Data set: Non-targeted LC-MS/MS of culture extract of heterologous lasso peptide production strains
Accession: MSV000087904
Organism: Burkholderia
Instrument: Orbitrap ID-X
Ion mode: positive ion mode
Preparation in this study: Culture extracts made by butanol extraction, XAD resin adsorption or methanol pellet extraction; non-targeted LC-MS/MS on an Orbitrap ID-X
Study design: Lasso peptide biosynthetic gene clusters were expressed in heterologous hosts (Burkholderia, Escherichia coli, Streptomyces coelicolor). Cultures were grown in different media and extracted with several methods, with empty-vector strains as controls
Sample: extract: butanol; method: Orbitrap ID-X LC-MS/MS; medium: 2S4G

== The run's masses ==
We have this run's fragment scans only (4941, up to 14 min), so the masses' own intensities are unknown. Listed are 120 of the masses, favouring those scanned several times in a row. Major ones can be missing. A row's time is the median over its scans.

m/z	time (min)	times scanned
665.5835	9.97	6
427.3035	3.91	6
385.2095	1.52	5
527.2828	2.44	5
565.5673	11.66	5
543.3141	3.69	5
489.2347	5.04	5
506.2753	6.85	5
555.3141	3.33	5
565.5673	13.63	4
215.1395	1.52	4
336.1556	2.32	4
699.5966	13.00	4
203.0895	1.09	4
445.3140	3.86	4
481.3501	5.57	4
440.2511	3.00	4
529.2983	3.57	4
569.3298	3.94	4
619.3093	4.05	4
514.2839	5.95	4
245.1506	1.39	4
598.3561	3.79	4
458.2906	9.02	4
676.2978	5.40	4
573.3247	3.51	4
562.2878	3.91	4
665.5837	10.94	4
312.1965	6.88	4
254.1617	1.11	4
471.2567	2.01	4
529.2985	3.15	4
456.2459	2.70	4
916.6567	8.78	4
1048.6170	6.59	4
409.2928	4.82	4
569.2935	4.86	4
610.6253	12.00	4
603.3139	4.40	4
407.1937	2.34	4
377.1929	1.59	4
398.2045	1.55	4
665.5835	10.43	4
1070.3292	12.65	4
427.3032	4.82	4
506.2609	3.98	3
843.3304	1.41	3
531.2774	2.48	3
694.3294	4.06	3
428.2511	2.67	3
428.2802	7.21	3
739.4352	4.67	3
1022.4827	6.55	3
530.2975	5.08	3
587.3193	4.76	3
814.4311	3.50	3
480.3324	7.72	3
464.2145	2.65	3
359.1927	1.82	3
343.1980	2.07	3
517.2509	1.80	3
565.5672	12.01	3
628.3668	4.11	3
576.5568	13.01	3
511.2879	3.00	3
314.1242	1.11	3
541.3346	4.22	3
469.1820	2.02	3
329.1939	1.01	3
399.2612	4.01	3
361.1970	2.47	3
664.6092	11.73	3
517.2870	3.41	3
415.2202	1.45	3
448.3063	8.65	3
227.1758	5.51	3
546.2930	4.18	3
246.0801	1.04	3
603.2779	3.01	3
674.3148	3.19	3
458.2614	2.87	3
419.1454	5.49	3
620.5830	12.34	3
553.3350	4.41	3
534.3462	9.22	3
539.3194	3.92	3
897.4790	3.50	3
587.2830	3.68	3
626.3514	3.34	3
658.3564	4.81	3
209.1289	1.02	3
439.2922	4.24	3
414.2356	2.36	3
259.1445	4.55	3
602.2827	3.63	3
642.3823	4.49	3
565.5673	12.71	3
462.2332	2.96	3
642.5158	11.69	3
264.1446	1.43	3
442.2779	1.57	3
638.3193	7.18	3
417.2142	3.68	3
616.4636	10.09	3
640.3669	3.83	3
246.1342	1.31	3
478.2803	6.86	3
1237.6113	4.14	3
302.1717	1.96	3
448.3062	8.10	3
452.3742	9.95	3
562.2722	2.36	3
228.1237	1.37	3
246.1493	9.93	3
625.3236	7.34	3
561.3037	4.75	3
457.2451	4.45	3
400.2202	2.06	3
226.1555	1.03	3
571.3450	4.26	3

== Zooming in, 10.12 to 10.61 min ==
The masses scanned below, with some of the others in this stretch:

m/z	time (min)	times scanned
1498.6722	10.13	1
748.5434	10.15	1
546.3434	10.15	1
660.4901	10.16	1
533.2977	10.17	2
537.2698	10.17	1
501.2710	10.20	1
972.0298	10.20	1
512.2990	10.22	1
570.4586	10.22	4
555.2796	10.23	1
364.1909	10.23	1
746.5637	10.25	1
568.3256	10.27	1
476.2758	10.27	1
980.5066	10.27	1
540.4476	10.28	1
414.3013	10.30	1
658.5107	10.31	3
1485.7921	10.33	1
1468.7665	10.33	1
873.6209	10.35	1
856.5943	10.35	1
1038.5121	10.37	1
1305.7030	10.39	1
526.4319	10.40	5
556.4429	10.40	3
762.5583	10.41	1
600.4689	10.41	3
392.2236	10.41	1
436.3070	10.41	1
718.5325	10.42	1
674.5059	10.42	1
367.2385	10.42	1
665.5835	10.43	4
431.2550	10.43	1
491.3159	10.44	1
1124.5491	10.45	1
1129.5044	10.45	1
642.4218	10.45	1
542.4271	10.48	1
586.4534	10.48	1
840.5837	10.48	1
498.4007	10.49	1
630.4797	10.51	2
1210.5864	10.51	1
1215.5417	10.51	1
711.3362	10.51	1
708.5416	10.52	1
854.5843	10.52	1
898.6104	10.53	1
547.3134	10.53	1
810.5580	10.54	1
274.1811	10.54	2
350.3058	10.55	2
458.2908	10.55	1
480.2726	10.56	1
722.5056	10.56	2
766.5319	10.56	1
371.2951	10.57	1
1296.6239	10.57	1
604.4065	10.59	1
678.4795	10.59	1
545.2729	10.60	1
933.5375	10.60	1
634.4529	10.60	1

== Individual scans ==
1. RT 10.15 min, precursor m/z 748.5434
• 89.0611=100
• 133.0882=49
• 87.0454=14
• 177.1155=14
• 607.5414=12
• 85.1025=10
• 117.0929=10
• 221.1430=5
Tentative composition C36H78NO14+.

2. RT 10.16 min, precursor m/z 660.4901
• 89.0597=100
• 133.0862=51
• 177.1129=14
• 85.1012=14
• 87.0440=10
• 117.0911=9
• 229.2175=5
Tentatively CCCCCCCCCCOCCOCCOCCOCCOCCOCCOCCOCCOCCOCCOCCO or a related isomer (C32H66O12, [M+NH4]+).
Assigned peaks:
  85.1012 C6H13+
  87.0440 C4H7O2+
  89.0597 C4H9O2+
  117.0911 C6H13O2+
  133.0862 C6H13O3+
  177.1129 C8H17O4+

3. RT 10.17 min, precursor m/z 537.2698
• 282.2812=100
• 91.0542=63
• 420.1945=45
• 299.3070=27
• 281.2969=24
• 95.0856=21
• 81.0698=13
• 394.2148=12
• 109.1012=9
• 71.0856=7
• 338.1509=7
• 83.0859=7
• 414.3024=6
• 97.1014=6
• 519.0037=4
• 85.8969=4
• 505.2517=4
By mass alone: 109.1012 C8H13+, 97.1014 C7H13+, 95.0856 C7H11+, 91.0542 C7H7+, 83.0859 C6H11+, 81.0698 C6H9+, 71.0856 C5H11+. Often a marker: 91.0542 (benzyl or tropylium); isomers are possible.

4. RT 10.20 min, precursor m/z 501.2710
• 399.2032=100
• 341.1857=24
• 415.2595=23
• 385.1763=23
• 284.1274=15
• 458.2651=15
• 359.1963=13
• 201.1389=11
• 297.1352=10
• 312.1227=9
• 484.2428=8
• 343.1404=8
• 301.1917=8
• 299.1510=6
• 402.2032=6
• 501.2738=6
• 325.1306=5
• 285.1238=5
Tentative composition C26H37N4O6+.
Assigned peaks:
  201.1389 C13H17N2+
  284.1274 C17H18NO3+
  285.1238 C16H17N2O3+
  297.1352 C16H17N4O2+
  299.1510 C16H19N4O2+
  301.1917 C18H25N2O2+
  312.1227 C18H18NO4+
  325.1306 C17H17N4O3+
  341.1857 C20H25N2O3+
  343.1404 C17H19N4O4+
  359.1963 C20H27N2O4+
  385.1763 C21H25N2O5+
  399.2032 C21H27N4O4+
  402.2032 C21H28N3O5+
  415.2595 C24H35N2O4+
  458.2651 C25H36N3O5+
  484.2428 C26H34N3O6+
  501.2738 C26H37N4O6+ (precursor)

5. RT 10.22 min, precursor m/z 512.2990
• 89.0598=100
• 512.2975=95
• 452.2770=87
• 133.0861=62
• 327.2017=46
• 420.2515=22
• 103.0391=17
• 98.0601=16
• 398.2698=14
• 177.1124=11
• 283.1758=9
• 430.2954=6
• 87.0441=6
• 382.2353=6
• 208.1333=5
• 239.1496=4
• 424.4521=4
Candidate ion formulas, none certain: C23H47NO9P+, score 0.54; C28H43NNaO6+, score 0.14. If right, neutral C23H46NO9P, [M+H]+. Under C23H47NO9P+: peaks explained: 452.2770 C21H43NO7P+, 420.2515 C20H39NO6P+, 382.2353 C17H37NO6P+, 239.1496 C10H23O6+, 208.1333 C12H18NO2+, 177.1124 C8H17O4+, 133.0861 C6H13O3+, 103.0391 C4H7O3+, 98.0601 C5H8NO+, 89.0598 C4H9O2+, 87.0441 C4H7O2+. Precursor loses C2H4O2 to 452.2770.

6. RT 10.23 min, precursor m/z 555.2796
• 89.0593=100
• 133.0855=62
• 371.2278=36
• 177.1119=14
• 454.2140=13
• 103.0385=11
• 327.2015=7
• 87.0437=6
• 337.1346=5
Tentative composition C29H39N4O7+. The call may need more than this one scan.
Assigned peaks:
  87.0437 C4H7O2+
  103.0385 C4H7O3+
  371.2278 C17H31N4O5+
  454.2140 C28H28N3O3+

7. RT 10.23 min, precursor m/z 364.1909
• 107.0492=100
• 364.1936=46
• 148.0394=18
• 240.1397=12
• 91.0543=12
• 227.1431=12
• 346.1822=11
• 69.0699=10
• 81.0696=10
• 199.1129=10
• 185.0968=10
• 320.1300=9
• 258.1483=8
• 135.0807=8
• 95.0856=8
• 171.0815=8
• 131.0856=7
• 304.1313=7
Ion C23H26NO3+, likely [M+H]+ of C23H25NO3; structure open.
Assigned peaks:
  69.0699 C5H9+
  81.0696 C6H9+
  91.0543 C7H7+
  95.0856 C7H11+
  107.0492 C7H7O+
  131.0856 C10H11+
  135.0807 C9H11O+
  148.0394 C8H6NO2+
  171.0815 C12H11O+
  185.0968 C13H13O+
  199.1129 C14H15O+
  227.1431 C16H19O+
  258.1483 C16H20NO2+
  364.1936 C23H26NO3+ (precursor)

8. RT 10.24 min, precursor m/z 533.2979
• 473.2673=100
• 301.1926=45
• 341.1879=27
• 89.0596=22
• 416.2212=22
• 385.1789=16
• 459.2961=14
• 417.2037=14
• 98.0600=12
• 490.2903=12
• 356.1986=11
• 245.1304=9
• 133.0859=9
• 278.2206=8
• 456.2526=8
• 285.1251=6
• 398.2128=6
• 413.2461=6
Precursor loses HNCO to 490.2903, C2H2O3 to 459.2961. By mass alone: 133.0859 C6H13O3+, 98.0600 C5H8NO+, 89.0596 C4H9O2+. Often a marker: 89.0596 (polyethylene glycol unit); isomers are possible.

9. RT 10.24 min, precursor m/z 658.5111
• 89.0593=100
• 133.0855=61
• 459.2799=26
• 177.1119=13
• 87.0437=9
Ion C33H72NO11+, likely [M+NH4]+ of C33H68O11; structure open. Likely class: Organooxygen compounds.
Assigned peaks:
  87.0437 C4H7O2+
  89.0593 C4H9O2+
  133.0855 C6H13O3+
  177.1119 C8H17O4+
  459.2799 C20H43O11+
Possible structures for C33H68O11 [M+NH4]+ (probability):
  C13-Alcohol-10-ethoxylate, CCCCCCCCCCCCCOCCOCCOCCOCCOCCOCCOCCOCCOCCOCCO: 0.23
  CCCCCCCCCCCC(C)OCCOCCOCCOCCOCCOCCOCCOCCOCCOCCO: 0.20
  CC(C)CCCCCCCCCCOCCOCCOCCOCCOCCOCCOCCOCCOCCOCCO: 0.05
  not listed: 0.52

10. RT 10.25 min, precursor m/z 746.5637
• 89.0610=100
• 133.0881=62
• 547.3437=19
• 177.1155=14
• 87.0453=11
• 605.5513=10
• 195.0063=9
Tentative composition C37H80NO13+. A better scan would help confirm this.

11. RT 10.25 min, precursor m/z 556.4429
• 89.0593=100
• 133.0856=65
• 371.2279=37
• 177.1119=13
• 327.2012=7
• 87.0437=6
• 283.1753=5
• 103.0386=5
[M+NH4]+ of C28H58O9; probably Octaethylene glycol monododecyl ether, CCCCCCCCCCCCOCCOCCOCCOCCOCCOCCOCCOCCO or a near isomer. Likely class: Organooxygen compounds.
Assigned peaks:
  87.0437 C4H7O2+
  89.0593 C4H9O2+
  103.0386 C4H7O3+
  133.0856 C6H13O3+
  177.1119 C8H17O4+
  283.1753 C12H27O7+
  327.2012 C14H31O8+
  371.2279 C16H35O9+

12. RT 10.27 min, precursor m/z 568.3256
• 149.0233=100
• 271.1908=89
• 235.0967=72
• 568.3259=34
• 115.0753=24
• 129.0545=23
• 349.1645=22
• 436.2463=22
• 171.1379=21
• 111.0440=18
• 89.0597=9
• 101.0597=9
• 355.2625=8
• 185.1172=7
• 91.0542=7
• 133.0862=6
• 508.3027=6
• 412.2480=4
Candidate ion formulas, none certain: C33H46NO7+, score 0.11; C31H47NNaO7+, score 0.09. By mass alone: 171.1379 C10H19O2+, 133.0862 C6H13O3+, 129.0545 C6H9O3+, 115.0753 C6H11O2+, 111.0440 C6H7O2+, 101.0597 C5H9O2+, 91.0542 C7H7+, 89.0597 C4H9O2+.

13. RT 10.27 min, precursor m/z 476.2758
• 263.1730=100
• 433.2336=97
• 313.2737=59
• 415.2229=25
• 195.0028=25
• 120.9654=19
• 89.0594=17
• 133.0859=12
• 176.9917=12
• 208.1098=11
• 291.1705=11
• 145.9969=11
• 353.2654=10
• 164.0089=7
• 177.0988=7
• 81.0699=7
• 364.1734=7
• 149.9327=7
The ion is C21H44NNaO7P+. Likely class: Glycerophospholipids.
Assigned peaks:
  81.0699 C6H9+
  89.0594 C4H9O2+
  133.0859 C6H13O3+
  145.9969 C2H6NNaO3P+
  164.0089 C2H8NNaO4P+
  176.9917 C3H7NaO5P+
  195.0028 C3H9NaO6P+
  291.1705 C12H29NaO4P+
  313.2737 C19H37O3+
  353.2654 C19H38NaO4+
  415.2229 C19H37NaO6P+
  433.2336 C19H39NaO7P+

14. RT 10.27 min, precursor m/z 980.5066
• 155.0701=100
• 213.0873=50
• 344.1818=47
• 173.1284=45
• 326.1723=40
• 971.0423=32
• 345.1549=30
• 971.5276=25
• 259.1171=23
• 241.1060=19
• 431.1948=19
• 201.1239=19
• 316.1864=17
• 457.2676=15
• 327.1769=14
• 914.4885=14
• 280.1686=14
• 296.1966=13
By mass alone: 173.1284 C8H17N2O2+, 155.0701 C8H11O3+.

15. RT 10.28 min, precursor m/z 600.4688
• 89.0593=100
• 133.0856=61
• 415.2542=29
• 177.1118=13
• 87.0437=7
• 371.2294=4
[M+NH4]+ of C30H62O10; probably Polidocanol, CCCCCCCCCCCCOCCOCCOCCOCCOCCOCCOCCOCCOCCO or a near isomer. Likely class: Organooxygen compounds.
Assigned peaks:
  87.0437 C4H7O2+
  89.0593 C4H9O2+
  133.0856 C6H13O3+
  177.1118 C8H17O4+
  415.2542 C18H39O10+

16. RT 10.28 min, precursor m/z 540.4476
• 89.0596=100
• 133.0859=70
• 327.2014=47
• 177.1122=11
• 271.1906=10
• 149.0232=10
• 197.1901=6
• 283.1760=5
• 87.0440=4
Tentatively CCCCCCCCCCCCCCOCCOCCOCCOCCOCCOCCOCCO or a related isomer (C28H58O8, [M+NH4]+). Likely class: Organooxygen compounds.
Assigned peaks:
  87.0440 C4H7O2+
  197.1901 C13H25O+
  271.1906 C15H27O4+
  283.1760 C12H27O7+
  327.2014 C14H31O8+

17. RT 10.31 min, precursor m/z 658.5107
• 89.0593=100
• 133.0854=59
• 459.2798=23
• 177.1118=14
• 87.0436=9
Ion C33H72NO11+, likely [M+NH4]+ of C33H68O11; structure open. Likely class: Organooxygen compounds.
Assigned peaks:
  87.0436 C4H7O2+
  89.0593 C4H9O2+
  133.0854 C6H13O3+
  177.1118 C8H17O4+
  459.2798 C20H43O11+
Possible structures for C33H68O11 [M+NH4]+ (probability):
  C13-Alcohol-10-ethoxylate, CCCCCCCCCCCCCOCCOCCOCCOCCOCCOCCOCCOCCOCCOCCO: 0.23
  CCCCCCCCCCCC(C)OCCOCCOCCOCCOCCOCCOCCOCCOCCOCCO: 0.20
  CC(C)CCCCCCCCCCOCCOCCOCCOCCOCCOCCOCCOCCOCCOCCO: 0.05
  not listed: 0.52

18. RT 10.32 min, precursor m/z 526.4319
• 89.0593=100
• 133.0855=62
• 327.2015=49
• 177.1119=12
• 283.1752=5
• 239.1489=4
Ion C27H60NO8+, likely [M+NH4]+ of C27H56O8; structure open. Likely class: Organooxygen compounds.
Assigned peaks:
  239.1489 C10H23O6+
  283.1752 C12H27O7+
  327.2015 C14H31O8+
Possible structures for C27H56O8 [M+NH4]+ (probability):
  CCCCCCCCCCCCCOCCOCCOCCOCCOCCOCCOCCO: 0.19
  CCCCCCCCCCCC(C)OCCOCCOCCOCCOCCOCCOCCO (in silico): 0.10
  not listed: 0.71

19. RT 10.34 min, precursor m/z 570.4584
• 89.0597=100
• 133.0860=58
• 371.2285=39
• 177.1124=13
Ion C29H64NO9+, likely [M+NH4]+ of C29H60O9; structure open. Likely class: Organooxygen compounds.
Assigned peaks:
  89.0597 C4H9O2+
  133.0860 C6H13O3+
  177.1124 C8H17O4+
  371.2285 C16H35O9+
Possible structures for C29H60O9 [M+NH4]+ (probability):
  CCCCCCCCCCCC(C)OCCOCCOCCOCCOCCOCCOCCOCCO: 0.26
  CCCCCCCCCCCCCOCCOCCOCCOCCOCCOCCOCCOCCO: 0.14
  CCCCCCCCCCC(CC)OCCOCCOCCOCCOCCOCCOCCOCCO (in silico): 0.04
  CCCCCCC(CCCCCC)OCCOCCOCCOCCOCCOCCOCCOCCO (in silico): 0.03
  not listed: 0.53

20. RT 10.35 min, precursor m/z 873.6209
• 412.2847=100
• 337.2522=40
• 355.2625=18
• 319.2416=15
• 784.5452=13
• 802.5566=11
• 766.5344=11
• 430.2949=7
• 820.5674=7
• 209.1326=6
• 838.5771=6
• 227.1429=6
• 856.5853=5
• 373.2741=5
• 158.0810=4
Tentatively CC(CCC(=O)OC1CCC2(C)C(C1)CC(O)C1C2CC(O)C2(C)C(C(C)CCC(=O)NCC(=O)O)CCC12)C1CCC2C3C(O)CC4CC(O)CCC4(C)C3CC(O)C12C or a related isomer (C50H81NO10, [M+NH4]+). Likely class: Steroids and steroid derivatives.
Assigned peaks:
  158.0810 C7H12NO3+
  209.1326 C16H17+
  227.1429 C16H19O+
  319.2416 C24H31+
  337.2522 C24H33O+
  355.2625 C24H35O2+
  373.2741 C24H37O3+
  412.2847 C26H38NO3+
  430.2949 C26H40NO4+
  766.5344 C42H74N2O10+•
  802.5566 C47H78O10+•
Possible structures for C50H81NO10 [M+NH4]+ (probability):
  CC(CCC(=O)OC1CCC2(C)C(C1)CC(O)C1C2CC(O)C2(C)C(C(C)CCC(=O)NCC(=O)O)CCC12)C1CCC2C3C(O)CC4CC(O)CCC4(C)C3CC(O)C12C: 0.29
  CC(CCC(=O)NCC(=O)OC1CCC2(C)C(C1)CC(O)C1C2CC(O)C2(C)C(C(C)CCC(=O)O)CCC12)C1CCC2C3C(O)CC4CC(O)CCC4(C)C3CC(O)C12C: 0.23
  not listed: 0.48

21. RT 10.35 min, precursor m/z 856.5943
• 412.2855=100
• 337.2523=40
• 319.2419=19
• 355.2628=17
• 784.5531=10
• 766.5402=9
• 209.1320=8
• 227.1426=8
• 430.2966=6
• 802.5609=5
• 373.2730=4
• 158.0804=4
Elutes with scan 20, and together they fit one molecule, C50H81NO10, as [M+NH4]+ there and [M+H]+ here. Tentatively CC(CCC(=O)OC1CCC2(C)C(C1)CC(O)C1C2CC(O)C2(C)C(C(C)CCC(=O)NCC(=O)O)CCC12)C1CCC2C3C(O)CC4CC(O)CCC4(C)C3CC(O)C12C or a related isomer (C50H81NO10, [M+H]+). Likely class: Steroids and steroid derivatives.
Assigned peaks:
  158.0804 C7H12NO3+
  209.1320 C16H17+
  227.1426 C16H19O+
  319.2419 C24H31+
  337.2523 C24H33O+
  355.2628 C24H35O2+
  373.2730 C24H37O3+
  412.2855 C26H38NO3+
  430.2966 C26H40NO4+
  766.5402 C50H72NO5+
  784.5531 C50H74NO6+
  802.5609 C50H76NO7+
Possible structures for C50H81NO10 [M+H]+ (probability):
  CC(CCC(=O)OC1CCC2(C)C(C1)CC(O)C1C2CC(O)C2(C)C(C(C)CCC(=O)NCC(=O)O)CCC12)C1CCC2C3C(O)CC4CC(O)CCC4(C)C3CC(O)C12C: 0.30
  CC(CCC(=O)NCC(=O)OC1CCC2(C)C(C1)CC(O)C1C2CC(O)C2(C)C(C(C)CCC(=O)O)CCC12)C1CCC2C3C(O)CC4CC(O)CCC4(C)C3CC(O)C12C: 0.25
  not listed: 0.45

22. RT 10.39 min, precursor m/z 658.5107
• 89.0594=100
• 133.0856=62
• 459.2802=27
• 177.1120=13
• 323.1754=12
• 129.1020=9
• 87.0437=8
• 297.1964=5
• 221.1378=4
Ion C33H72NO11+, likely [M+NH4]+ of C33H68O11; structure open. Likely class: Organooxygen compounds.
Assigned peaks:
  87.0437 C4H7O2+
  89.0594 C4H9O2+
  133.0856 C6H13O3+
  177.1120 C8H17O4+
  221.1378 C10H21O5+
  459.2802 C20H43O11+
Possible structures for C33H68O11 [M+NH4]+ (probability):
  C13-Alcohol-10-ethoxylate, CCCCCCCCCCCCCOCCOCCOCCOCCOCCOCCOCCOCCOCCOCCO: 0.23
  CCCCCCCCCCCC(C)OCCOCCOCCOCCOCCOCCOCCOCCOCCOCCO: 0.20
  CC(C)CCCCCCCCCCOCCOCCOCCOCCOCCOCCOCCOCCOCCOCCO: 0.05
  not listed: 0.52

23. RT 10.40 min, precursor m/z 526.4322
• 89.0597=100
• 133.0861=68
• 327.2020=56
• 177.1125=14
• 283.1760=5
Ion C27H60NO8+, likely [M+NH4]+ of C27H56O8; structure open. Likely class: Organooxygen compounds.
Assigned peaks:
  283.1760 C12H27O7+
  327.2020 C14H31O8+
Possible structures for C27H56O8 [M+NH4]+ (probability):
  CCCCCCCCCCCCCOCCOCCOCCOCCOCCOCCOCCO: 0.19
  CCCCCCCCCCCC(C)OCCOCCOCCOCCOCCOCCOCCO (in silico): 0.10
  not listed: 0.71

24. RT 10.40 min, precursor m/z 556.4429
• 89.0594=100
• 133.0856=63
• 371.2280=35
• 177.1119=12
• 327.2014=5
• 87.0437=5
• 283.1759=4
[M+NH4]+ of C28H58O9; probably Octaethylene glycol monododecyl ether, CCCCCCCCCCCCOCCOCCOCCOCCOCCOCCOCCOCCO or a near isomer. Likely class: Organooxygen compounds.
Assigned peaks:
  87.0437 C4H7O2+
  89.0594 C4H9O2+
  133.0856 C6H13O3+
  177.1119 C8H17O4+
  283.1759 C12H27O7+
  327.2014 C14H31O8+
  371.2280 C16H35O9+

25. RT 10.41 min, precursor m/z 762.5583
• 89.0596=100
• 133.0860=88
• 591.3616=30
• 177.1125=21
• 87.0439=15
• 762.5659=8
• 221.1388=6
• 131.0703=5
Tentative composition C37H80NO14+. Likely class: Organooxygen compounds.
Assigned peaks:
  87.0439 C4H7O2+
  89.0596 C4H9O2+
  131.0703 C6H11O3+
  133.0860 C6H13O3+
  177.1125 C8H17O4+
  221.1388 C10H21O5+
  762.5659 C37H80NO14+ (precursor)
Possible structures for C37H76O14 [M+NH4]+ (probability):
  CCCCCCCCCCCOCCOCCOCCOCCOCCOCCOCCOCCOCCOCCOCCOCCOCCO: 0.49
  not listed: 0.51

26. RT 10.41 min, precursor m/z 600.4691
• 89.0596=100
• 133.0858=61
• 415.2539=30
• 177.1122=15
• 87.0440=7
[M+NH4]+ of C30H62O10; probably Polidocanol, CCCCCCCCCCCCOCCOCCOCCOCCOCCOCCOCCOCCOCCO or a near isomer. Likely class: Organooxygen compounds.
Assigned peaks:
  87.0440 C4H7O2+
  89.0596 C4H9O2+
  133.0858 C6H13O3+
  177.1122 C8H17O4+
  415.2539 C18H39O10+

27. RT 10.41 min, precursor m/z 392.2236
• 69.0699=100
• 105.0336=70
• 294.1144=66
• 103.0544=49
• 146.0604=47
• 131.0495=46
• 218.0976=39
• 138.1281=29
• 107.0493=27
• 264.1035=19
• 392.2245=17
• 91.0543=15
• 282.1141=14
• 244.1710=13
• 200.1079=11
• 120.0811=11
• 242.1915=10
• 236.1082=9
By mass alone: 138.1281 C9H16N+, 120.0811 C8H10N+, 107.0493 C7H7O+, 103.0544 C8H7+, 91.0543 C7H7+, 69.0699 C5H9+.

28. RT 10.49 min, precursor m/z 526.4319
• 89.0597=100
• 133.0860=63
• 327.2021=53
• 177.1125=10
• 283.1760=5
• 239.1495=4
Ion C27H60NO8+, likely [M+NH4]+ of C27H56O8; structure open. Likely class: Organooxygen compounds.
Assigned peaks:
  239.1495 C10H23O6+
  283.1760 C12H27O7+
  327.2021 C14H31O8+
Possible structures for C27H56O8 [M+NH4]+ (probability):
  CCCCCCCCCCCCCOCCOCCOCCOCCOCCOCCOCCO: 0.19
  CCCCCCCCCCCC(C)OCCOCCOCCOCCOCCOCCOCCO (in silico): 0.10
  not listed: 0.71

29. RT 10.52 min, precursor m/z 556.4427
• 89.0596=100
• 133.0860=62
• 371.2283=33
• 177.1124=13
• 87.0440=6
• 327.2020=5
[M+NH4]+ of C28H58O9; probably Octaethylene glycol monododecyl ether, CCCCCCCCCCCCOCCOCCOCCOCCOCCOCCOCCOCCO or a near isomer.
Assigned peaks:
  87.0440 C4H7O2+
  89.0596 C4H9O2+
  133.0860 C6H13O3+
  177.1124 C8H17O4+
  327.2020 C14H31O8+
  371.2283 C16H35O9+

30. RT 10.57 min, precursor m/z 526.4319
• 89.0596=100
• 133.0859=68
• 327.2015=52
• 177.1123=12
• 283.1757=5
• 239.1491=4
Ion C27H60NO8+, likely [M+NH4]+ of C27H56O8; structure open.
Assigned peaks:
  239.1491 C10H23O6+
  283.1757 C12H27O7+
  327.2015 C14H31O8+
Possible structures for C27H56O8 [M+NH4]+ (probability):
  CCCCCCCCCCCCCOCCOCCOCCOCCOCCOCCOCCO: 0.19
  CCCCCCCCCCCC(C)OCCOCCOCCOCCOCCOCCOCCO (in silico): 0.10
  not listed: 0.71

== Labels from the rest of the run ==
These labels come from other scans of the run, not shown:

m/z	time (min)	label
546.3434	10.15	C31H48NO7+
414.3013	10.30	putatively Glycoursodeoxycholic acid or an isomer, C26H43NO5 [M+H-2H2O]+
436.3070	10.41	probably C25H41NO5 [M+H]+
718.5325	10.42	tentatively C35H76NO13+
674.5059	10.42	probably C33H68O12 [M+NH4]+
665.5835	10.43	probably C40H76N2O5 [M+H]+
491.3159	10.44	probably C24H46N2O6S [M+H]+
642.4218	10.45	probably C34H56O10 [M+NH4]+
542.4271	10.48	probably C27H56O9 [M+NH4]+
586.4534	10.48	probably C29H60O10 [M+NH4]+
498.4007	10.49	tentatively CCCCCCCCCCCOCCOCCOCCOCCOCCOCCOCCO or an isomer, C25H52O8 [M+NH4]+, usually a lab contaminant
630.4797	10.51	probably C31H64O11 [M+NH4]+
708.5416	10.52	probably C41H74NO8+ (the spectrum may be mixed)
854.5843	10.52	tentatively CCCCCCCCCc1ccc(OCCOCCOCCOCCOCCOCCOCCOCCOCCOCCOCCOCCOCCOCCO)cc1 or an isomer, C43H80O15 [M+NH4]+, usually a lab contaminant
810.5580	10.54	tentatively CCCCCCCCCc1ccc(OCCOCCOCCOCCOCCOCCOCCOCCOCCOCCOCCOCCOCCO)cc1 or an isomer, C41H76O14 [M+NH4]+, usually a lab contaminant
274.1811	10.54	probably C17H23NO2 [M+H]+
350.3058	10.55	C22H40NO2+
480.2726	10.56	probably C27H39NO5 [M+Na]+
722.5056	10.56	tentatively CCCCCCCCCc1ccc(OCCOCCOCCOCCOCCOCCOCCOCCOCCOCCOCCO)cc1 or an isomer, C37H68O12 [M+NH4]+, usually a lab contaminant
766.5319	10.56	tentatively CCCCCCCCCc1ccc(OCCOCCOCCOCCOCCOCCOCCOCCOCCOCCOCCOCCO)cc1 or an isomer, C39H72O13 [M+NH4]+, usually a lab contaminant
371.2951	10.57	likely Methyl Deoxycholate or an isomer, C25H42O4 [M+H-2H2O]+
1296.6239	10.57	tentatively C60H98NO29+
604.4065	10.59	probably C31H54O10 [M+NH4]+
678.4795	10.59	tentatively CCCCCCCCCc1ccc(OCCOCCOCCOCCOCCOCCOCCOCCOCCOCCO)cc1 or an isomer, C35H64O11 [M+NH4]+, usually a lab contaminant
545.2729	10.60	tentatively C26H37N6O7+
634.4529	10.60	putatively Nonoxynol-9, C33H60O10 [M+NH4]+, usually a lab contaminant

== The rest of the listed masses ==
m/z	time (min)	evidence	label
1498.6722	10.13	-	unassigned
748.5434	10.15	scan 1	tentatively C36H78NO14+
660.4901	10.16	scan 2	tentatively CCCCCCCCCCOCCOCCOCCOCCOCCOCCOCCOCCOCCOCCOCCO or an isomer, C32H66O12 [M+NH4]+, usually a lab contaminant
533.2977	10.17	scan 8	unassigned
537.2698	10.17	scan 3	unassigned
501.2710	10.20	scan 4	tentatively C26H37N4O6+
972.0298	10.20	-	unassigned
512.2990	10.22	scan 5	unassigned
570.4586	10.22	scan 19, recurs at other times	probably C29H60O9 [M+NH4]+ (perhaps background, or a peak's tail)
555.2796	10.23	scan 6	tentatively C29H39N4O7+
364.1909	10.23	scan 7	probably C23H25NO3 [M+H]+
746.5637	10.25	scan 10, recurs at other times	tentatively C37H80NO13+ (perhaps background, or a peak's tail)
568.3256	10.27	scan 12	unassigned
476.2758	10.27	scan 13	C21H44NNaO7P+
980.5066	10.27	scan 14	unassigned
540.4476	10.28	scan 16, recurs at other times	tentatively CCCCCCCCCCCCCCOCCOCCOCCOCCOCCOCCOCCO or an isomer, C28H58O8 [M+NH4]+, usually a lab contaminant (perhaps background, or a peak's tail)
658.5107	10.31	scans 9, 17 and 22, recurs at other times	probably C33H68O11 [M+NH4]+ (perhaps background, or a peak's tail)
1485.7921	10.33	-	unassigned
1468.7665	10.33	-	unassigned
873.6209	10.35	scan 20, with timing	probably [M+NH4]+ of the molecule that gives 856.5943 (C50H81NO10)
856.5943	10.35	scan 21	tentatively CC(CCC(=O)OC1CCC2(C)C(C1)CC(O)C1C2CC(O)C2(C)C(C(C)CCC(=O)NCC(=O)O)CCC12)C1CCC2C3C(O)CC4CC(O)CCC4(C)C3CC(O)C12C or an isomer, C50H81NO10 [M+H]+
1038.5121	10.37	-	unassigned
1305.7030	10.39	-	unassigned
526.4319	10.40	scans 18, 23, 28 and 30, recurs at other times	probably C27H56O8 [M+NH4]+ (perhaps background, or a peak's tail)
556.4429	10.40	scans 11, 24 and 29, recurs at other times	likely Octaethylene glycol monododecyl ether or an isomer, C28H58O9 [M+NH4]+, usually a lab contaminant (perhaps background, or a peak's tail)
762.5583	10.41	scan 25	tentatively C37H80NO14+
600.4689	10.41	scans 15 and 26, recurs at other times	likely Polidocanol or an isomer, C30H62O10 [M+NH4]+, usually a lab contaminant (perhaps background, or a peak's tail)
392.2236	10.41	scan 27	unassigned
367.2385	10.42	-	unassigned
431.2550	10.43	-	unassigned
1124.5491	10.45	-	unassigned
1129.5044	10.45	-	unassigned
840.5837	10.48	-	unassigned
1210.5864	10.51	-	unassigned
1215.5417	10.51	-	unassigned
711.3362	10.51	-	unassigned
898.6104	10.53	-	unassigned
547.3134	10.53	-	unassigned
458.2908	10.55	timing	probably [M+H]+ of the molecule that gives 480.2726 (C27H39NO5)
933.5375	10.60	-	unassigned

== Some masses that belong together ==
- At 10.35 min, 2 masses probably come from one molecule, tentatively CC(CCC(=O)OC1CCC2(C)C(C1)CC(O)C1C2CC(O)C2(C)C(C(C)CCC(=O)NCC(=O)O)CCC12)C1CCC2C3C(O)CC4CC(O)CCC4(C)C3CC(O)C12C or an isomer (C50H81NO10): 856.5943 [M+H]+ and 873.6209 [M+NH4]+.
- At 10.56 min, 2 masses probably come from one molecule, C27H39NO5: 480.2726 [M+Na]+ and 458.2908 [M+H]+.